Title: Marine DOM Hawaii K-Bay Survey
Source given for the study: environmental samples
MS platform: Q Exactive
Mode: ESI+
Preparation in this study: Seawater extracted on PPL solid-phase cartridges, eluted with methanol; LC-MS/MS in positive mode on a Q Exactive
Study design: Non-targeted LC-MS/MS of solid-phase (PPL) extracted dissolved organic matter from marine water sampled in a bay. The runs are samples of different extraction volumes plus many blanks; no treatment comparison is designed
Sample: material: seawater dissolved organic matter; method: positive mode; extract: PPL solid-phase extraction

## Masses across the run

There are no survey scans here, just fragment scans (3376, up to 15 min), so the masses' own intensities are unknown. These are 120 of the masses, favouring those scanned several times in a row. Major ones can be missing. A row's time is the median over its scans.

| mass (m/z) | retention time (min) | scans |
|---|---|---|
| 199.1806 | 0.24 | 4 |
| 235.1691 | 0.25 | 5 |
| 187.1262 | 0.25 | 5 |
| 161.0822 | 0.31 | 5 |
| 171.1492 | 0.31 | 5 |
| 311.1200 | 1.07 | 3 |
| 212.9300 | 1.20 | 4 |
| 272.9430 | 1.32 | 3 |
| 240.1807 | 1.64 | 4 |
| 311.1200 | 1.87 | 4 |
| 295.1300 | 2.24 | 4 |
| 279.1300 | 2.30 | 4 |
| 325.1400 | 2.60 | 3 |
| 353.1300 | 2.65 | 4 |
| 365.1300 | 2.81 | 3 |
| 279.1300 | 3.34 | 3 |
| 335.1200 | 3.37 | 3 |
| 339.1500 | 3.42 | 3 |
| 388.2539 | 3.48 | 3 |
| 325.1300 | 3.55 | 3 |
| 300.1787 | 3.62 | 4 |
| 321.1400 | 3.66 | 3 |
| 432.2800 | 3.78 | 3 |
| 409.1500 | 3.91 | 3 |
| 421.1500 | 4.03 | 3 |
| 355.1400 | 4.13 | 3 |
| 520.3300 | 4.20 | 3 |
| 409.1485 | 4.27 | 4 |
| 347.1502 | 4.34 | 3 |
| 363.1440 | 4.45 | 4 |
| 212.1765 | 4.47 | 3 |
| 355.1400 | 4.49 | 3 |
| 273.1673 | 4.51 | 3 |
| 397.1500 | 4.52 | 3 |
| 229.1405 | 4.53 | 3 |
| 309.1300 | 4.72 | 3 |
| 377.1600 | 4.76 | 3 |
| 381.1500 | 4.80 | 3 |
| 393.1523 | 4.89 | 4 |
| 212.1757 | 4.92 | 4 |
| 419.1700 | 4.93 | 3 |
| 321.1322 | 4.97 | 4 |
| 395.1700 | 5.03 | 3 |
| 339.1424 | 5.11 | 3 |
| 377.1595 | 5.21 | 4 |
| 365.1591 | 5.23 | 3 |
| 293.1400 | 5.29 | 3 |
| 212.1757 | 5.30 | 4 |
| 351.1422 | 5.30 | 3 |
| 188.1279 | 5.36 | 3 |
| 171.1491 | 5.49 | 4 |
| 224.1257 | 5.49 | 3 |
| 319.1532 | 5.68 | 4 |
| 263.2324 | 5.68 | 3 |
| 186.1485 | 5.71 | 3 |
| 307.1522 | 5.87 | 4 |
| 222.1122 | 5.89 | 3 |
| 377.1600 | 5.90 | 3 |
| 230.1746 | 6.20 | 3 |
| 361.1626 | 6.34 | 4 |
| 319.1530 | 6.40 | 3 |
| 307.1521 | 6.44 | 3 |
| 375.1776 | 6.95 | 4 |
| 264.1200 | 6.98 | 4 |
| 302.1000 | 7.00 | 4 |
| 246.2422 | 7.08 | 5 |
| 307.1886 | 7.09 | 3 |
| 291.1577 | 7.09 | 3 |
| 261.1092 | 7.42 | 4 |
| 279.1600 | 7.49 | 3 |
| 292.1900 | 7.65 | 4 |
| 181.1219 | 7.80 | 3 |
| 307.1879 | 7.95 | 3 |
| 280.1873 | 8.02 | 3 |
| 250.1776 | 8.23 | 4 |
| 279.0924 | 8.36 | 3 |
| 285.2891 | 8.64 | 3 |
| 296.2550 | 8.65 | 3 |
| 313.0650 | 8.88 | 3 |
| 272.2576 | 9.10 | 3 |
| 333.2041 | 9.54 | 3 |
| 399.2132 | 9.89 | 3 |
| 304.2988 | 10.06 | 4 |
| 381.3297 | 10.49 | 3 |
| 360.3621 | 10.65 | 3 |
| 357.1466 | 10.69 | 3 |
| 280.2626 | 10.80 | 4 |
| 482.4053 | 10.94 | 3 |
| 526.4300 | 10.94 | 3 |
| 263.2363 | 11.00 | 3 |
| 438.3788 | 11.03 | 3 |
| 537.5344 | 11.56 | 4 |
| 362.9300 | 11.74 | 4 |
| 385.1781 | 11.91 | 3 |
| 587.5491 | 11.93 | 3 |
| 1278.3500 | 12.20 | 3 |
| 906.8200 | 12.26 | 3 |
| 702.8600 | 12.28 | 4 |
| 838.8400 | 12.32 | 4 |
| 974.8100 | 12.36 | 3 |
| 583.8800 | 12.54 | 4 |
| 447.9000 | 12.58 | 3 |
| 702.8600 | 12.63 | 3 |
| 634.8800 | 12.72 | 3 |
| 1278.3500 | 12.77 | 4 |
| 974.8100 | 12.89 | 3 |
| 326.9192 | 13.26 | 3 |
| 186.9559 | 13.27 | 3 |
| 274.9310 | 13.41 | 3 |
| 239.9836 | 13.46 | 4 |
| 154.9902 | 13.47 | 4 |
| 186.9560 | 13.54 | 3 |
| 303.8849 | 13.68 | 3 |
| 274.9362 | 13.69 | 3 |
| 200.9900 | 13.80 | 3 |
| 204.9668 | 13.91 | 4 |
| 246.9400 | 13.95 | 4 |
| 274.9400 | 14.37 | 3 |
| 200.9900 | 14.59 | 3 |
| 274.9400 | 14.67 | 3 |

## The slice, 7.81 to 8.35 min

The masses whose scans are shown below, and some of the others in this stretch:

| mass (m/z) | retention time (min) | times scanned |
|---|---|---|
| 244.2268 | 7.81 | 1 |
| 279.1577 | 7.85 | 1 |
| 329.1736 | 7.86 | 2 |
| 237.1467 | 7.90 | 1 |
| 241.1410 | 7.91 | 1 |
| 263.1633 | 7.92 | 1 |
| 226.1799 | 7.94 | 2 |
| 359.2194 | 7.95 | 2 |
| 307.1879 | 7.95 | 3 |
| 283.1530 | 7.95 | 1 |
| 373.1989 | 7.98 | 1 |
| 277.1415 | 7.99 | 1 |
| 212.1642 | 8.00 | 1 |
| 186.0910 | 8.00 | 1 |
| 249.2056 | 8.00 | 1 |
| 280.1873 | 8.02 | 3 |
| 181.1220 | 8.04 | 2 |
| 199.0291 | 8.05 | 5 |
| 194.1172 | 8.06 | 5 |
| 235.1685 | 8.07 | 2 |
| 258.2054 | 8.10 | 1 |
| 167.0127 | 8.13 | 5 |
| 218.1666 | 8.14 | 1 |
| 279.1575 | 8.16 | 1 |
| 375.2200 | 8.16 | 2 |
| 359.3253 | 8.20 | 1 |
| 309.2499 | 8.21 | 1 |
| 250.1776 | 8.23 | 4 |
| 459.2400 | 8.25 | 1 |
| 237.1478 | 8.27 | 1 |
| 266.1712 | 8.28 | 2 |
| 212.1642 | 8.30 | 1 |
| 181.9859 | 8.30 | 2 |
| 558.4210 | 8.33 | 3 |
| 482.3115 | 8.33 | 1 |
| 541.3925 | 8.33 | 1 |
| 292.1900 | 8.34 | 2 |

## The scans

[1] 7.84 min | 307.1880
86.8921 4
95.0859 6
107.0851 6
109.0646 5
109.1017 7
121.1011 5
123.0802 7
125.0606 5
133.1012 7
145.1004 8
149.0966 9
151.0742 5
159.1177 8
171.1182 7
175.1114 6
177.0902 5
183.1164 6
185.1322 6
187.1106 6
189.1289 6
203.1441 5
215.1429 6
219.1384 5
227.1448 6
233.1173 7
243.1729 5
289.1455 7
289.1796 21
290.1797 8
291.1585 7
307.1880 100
Tentative composition C16H28NaO4+. This scan alone may not settle the call. Estimated probability 0.71.
Fragment ions:
95.0859: C7H11+
107.0851: C8H11+
109.0646: C7H9O+
109.1017: C8H13+
121.1011: C9H13+
123.0802: C8H11O+
125.0606: C7H9O2+
133.1012: C10H13+
145.1004: C11H13+
149.0966: C10H13O+
159.1177: C12H15+
183.1164: C14H15+
185.1322: C14H17+
215.1429: C15H19O+
219.1384: C14H19O2+
243.1729: C15H24NaO+
307.1880: C16H28NaO4+ precursor

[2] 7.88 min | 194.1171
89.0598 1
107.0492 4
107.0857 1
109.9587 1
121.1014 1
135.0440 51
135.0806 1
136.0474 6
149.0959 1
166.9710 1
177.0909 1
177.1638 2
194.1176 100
Ion formula C11H16NO2+; adduct and structure open. Estimated probability 0.99.
Fragment ions:
107.0492: C7H7O+
135.0440: C8H7O2+
194.1176: C11H16NO2+ precursor

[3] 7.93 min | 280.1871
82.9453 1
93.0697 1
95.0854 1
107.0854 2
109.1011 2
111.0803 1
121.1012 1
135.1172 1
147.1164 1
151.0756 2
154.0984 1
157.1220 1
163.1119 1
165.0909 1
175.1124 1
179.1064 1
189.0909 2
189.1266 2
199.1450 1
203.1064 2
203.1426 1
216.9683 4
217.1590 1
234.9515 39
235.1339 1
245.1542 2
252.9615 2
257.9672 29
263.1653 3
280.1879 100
Likely inorganic or metal-containing ion. Estimated probability 0.80.

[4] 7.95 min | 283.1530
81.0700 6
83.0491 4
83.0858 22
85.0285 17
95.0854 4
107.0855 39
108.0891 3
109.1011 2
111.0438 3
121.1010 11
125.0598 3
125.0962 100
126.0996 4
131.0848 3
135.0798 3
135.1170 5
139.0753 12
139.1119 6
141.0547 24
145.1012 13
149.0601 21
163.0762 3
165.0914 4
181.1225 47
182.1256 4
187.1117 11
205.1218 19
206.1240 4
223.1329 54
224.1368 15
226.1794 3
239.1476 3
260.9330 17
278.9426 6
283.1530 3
Ion C15H23O5+, likely [M+H]+ of C15H22O5; structure open. Estimated probability 0.88.
Fragment ions:
81.0700: C6H9+
83.0858: C6H11+
85.0285: C4H5O2+
107.0855: C8H11+
121.1010: C9H13+
125.0962: C8H13O+
135.1170: C10H15+
139.0753: C8H11O2+
139.1119: C9H15O+
141.0547: C7H9O3+
145.1012: C11H13+
149.0601: C9H9O2+
181.1225: C11H17O2+
187.1117: C13H15O+
205.1218: C13H17O2+
223.1329: C13H19O3+
283.1530: C15H23O5+ precursor

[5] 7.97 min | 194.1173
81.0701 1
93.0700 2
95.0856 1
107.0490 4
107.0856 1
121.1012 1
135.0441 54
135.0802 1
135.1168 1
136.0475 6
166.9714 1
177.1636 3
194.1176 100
Ion formula C11H16NO2+; adduct and structure open. Estimated probability 1.00.
Ranked candidates for C11H16NO2 [M]+:
(4-carboxyphenyl)methyl-trimethylazanium, C[N+](C)(C)Cc1ccc(C(=O)O)cc1, p=0.09
C[N+](C)(C)CC(=O)c1ccc(O)cc1 (in silico), p=0.05
other, p=0.86
Fragment ions:
107.0490: C7H7O+
135.0441: C8H7O2+
194.1176: C11H16NO2+ precursor

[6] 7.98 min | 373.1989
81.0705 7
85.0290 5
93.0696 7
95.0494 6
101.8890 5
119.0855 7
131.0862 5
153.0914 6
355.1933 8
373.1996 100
Tentative composition C20H30NaO5+. This scan alone may not settle the call. Estimated probability 0.86.
Fragment ions:
81.0705: C6H9+
85.0290: C4H5O2+
93.0696: C7H9+
95.0494: C6H7O+
119.0855: C9H11+
131.0862: C10H11+
153.0914: C9H13O2+
373.1996: C20H30NaO5+ precursor

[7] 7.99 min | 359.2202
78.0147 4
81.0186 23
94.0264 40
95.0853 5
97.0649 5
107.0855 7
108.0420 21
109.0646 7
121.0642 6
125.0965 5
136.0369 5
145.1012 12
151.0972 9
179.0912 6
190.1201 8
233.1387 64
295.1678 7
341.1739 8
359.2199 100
Tentative composition C22H31O4+. This scan alone may not settle the call. Estimated probability 0.69.
Fragment ions:
95.0853: C7H11+
97.0649: C6H9O+
107.0855: C8H11+
109.0646: C7H9O+
121.0642: C8H9O+
125.0965: C8H13O+
145.1012: C11H13+
151.0972: C6H15O4+
359.2199: C22H31O4+ precursor

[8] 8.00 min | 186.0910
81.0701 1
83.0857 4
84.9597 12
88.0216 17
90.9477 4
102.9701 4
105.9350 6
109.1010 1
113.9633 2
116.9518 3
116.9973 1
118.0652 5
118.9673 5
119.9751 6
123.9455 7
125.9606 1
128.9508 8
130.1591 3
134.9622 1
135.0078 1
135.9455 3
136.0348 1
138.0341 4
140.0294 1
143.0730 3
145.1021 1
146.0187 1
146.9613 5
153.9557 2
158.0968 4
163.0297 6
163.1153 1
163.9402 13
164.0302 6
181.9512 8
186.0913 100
Tentative composition C12H12NO+. This ion alone may not settle the call.

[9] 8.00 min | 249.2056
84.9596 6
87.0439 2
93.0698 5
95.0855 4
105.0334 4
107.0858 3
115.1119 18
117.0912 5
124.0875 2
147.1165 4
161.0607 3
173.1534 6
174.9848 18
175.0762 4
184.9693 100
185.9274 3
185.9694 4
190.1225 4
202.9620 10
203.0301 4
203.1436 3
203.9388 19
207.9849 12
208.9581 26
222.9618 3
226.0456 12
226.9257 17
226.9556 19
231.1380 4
Ion formula C13H29O4+; adduct and structure open. This scan alone may not settle the call. Much of the strong signal is not assigned to this ion.

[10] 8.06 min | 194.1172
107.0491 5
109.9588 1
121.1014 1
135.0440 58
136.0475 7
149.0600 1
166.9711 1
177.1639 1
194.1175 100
Ion formula C11H16NO2+; adduct and structure open. Estimated probability 0.99.
Fragment ions:
107.0491: C7H7O+
135.0440: C8H7O2+
194.1175: C11H16NO2+ precursor

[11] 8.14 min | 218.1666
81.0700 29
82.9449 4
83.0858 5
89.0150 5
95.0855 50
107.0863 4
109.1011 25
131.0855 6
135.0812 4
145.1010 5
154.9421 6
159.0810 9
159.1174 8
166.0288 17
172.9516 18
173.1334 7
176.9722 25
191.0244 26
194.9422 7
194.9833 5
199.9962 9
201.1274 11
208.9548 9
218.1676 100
Fragments with one fitting formula: 159.1174 C12H15+, 145.1010 C11H13+, 131.0855 C10H11+, 109.1011 C8H13+, 107.0863 C8H11+, 95.0855 C7H11+, 83.0858 C6H11+, 81.0700 C6H9+. Formula: undetermined. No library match.

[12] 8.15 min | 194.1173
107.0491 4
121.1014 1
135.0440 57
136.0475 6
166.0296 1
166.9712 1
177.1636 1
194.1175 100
Ion formula C11H16NO2+; adduct and structure open. Estimated probability 0.99.
Fragment ions:
107.0491: C7H7O+
135.0440: C8H7O2+
194.1175: C11H16NO2+ precursor

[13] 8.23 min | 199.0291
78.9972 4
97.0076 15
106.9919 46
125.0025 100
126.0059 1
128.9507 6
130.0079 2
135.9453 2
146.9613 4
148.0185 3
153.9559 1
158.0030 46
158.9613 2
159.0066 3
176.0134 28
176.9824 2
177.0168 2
Reads as iron adduct ion (FeC7H13NO2+). This scan alone may not settle the call. Estimated probability 0.95.

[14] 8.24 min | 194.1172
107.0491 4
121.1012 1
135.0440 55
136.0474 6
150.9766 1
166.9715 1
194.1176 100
Ion formula C11H16NO2+; adduct and structure open. Estimated probability 0.99.
Fragment ions:
107.0491: C7H7O+
135.0440: C8H7O2+
194.1176: C11H16NO2+ precursor

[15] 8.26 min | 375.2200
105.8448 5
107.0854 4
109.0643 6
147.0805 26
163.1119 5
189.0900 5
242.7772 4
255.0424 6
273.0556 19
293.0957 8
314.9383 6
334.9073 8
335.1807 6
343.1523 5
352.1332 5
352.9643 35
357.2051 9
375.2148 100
Fragments with one fitting formula: 163.1119 C11H15O+, 107.0854 C8H11+. Formula: undetermined. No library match.

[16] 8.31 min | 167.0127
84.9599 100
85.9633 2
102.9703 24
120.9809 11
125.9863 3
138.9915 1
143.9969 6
Likely inorganic or metal-containing ion. Estimated probability 0.80.

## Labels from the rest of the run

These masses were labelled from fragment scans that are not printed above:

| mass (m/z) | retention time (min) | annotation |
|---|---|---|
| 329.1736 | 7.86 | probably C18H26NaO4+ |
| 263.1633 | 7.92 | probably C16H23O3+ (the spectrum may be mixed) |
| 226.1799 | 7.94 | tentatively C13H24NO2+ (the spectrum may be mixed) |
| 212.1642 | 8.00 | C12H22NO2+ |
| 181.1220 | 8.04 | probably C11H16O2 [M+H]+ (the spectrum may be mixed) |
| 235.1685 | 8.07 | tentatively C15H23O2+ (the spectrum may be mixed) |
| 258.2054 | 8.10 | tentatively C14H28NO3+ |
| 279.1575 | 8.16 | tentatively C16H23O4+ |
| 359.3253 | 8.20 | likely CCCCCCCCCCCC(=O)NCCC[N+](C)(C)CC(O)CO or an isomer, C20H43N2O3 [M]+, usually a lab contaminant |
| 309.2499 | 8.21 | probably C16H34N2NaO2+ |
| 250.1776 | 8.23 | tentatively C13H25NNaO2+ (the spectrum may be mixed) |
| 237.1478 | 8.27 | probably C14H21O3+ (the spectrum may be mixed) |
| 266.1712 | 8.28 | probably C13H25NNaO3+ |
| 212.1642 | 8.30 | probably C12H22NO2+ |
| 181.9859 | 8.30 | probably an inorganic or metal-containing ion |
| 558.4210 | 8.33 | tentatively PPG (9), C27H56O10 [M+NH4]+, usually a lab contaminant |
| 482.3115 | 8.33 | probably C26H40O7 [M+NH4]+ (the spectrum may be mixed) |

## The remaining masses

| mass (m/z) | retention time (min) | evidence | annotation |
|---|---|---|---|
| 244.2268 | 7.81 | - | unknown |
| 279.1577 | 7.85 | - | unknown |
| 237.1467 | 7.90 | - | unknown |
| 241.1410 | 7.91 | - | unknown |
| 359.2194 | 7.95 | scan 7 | tentatively C22H31O4+ |
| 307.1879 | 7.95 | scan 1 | tentatively C16H28NaO4+ |
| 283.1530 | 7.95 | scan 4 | probably C15H22O5 [M+H]+ |
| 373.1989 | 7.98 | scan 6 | tentatively C20H30NaO5+ |
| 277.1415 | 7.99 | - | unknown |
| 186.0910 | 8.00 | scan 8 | tentatively C12H12NO+ |
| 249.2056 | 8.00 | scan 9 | probably C13H29O4+ (the spectrum may be mixed) |
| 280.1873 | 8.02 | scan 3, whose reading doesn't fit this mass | unknown |
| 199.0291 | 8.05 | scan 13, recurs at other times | probably an iron adduct ion (perhaps background, or a peak's tail) |
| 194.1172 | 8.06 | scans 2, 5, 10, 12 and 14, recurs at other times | C11H16NO2+ (perhaps background, or a peak's tail) |
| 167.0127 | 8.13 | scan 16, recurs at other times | probably an inorganic or metal-containing ion (perhaps background, or a peak's tail) |
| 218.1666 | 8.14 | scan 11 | unknown |
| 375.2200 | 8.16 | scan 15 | unknown |
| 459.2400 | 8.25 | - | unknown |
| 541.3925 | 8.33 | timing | probably [M+H]+ of the molecule that gives 558.4210 (tentatively PPG (9)), usually a lab contaminant |
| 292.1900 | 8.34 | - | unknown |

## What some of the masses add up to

- At 8.33 min, 2 masses probably come from one molecule, tentatively PPG (9) (C27H56O10), usually a lab contaminant: 558.4210 [M+NH4]+ and 541.3925 [M+H]+.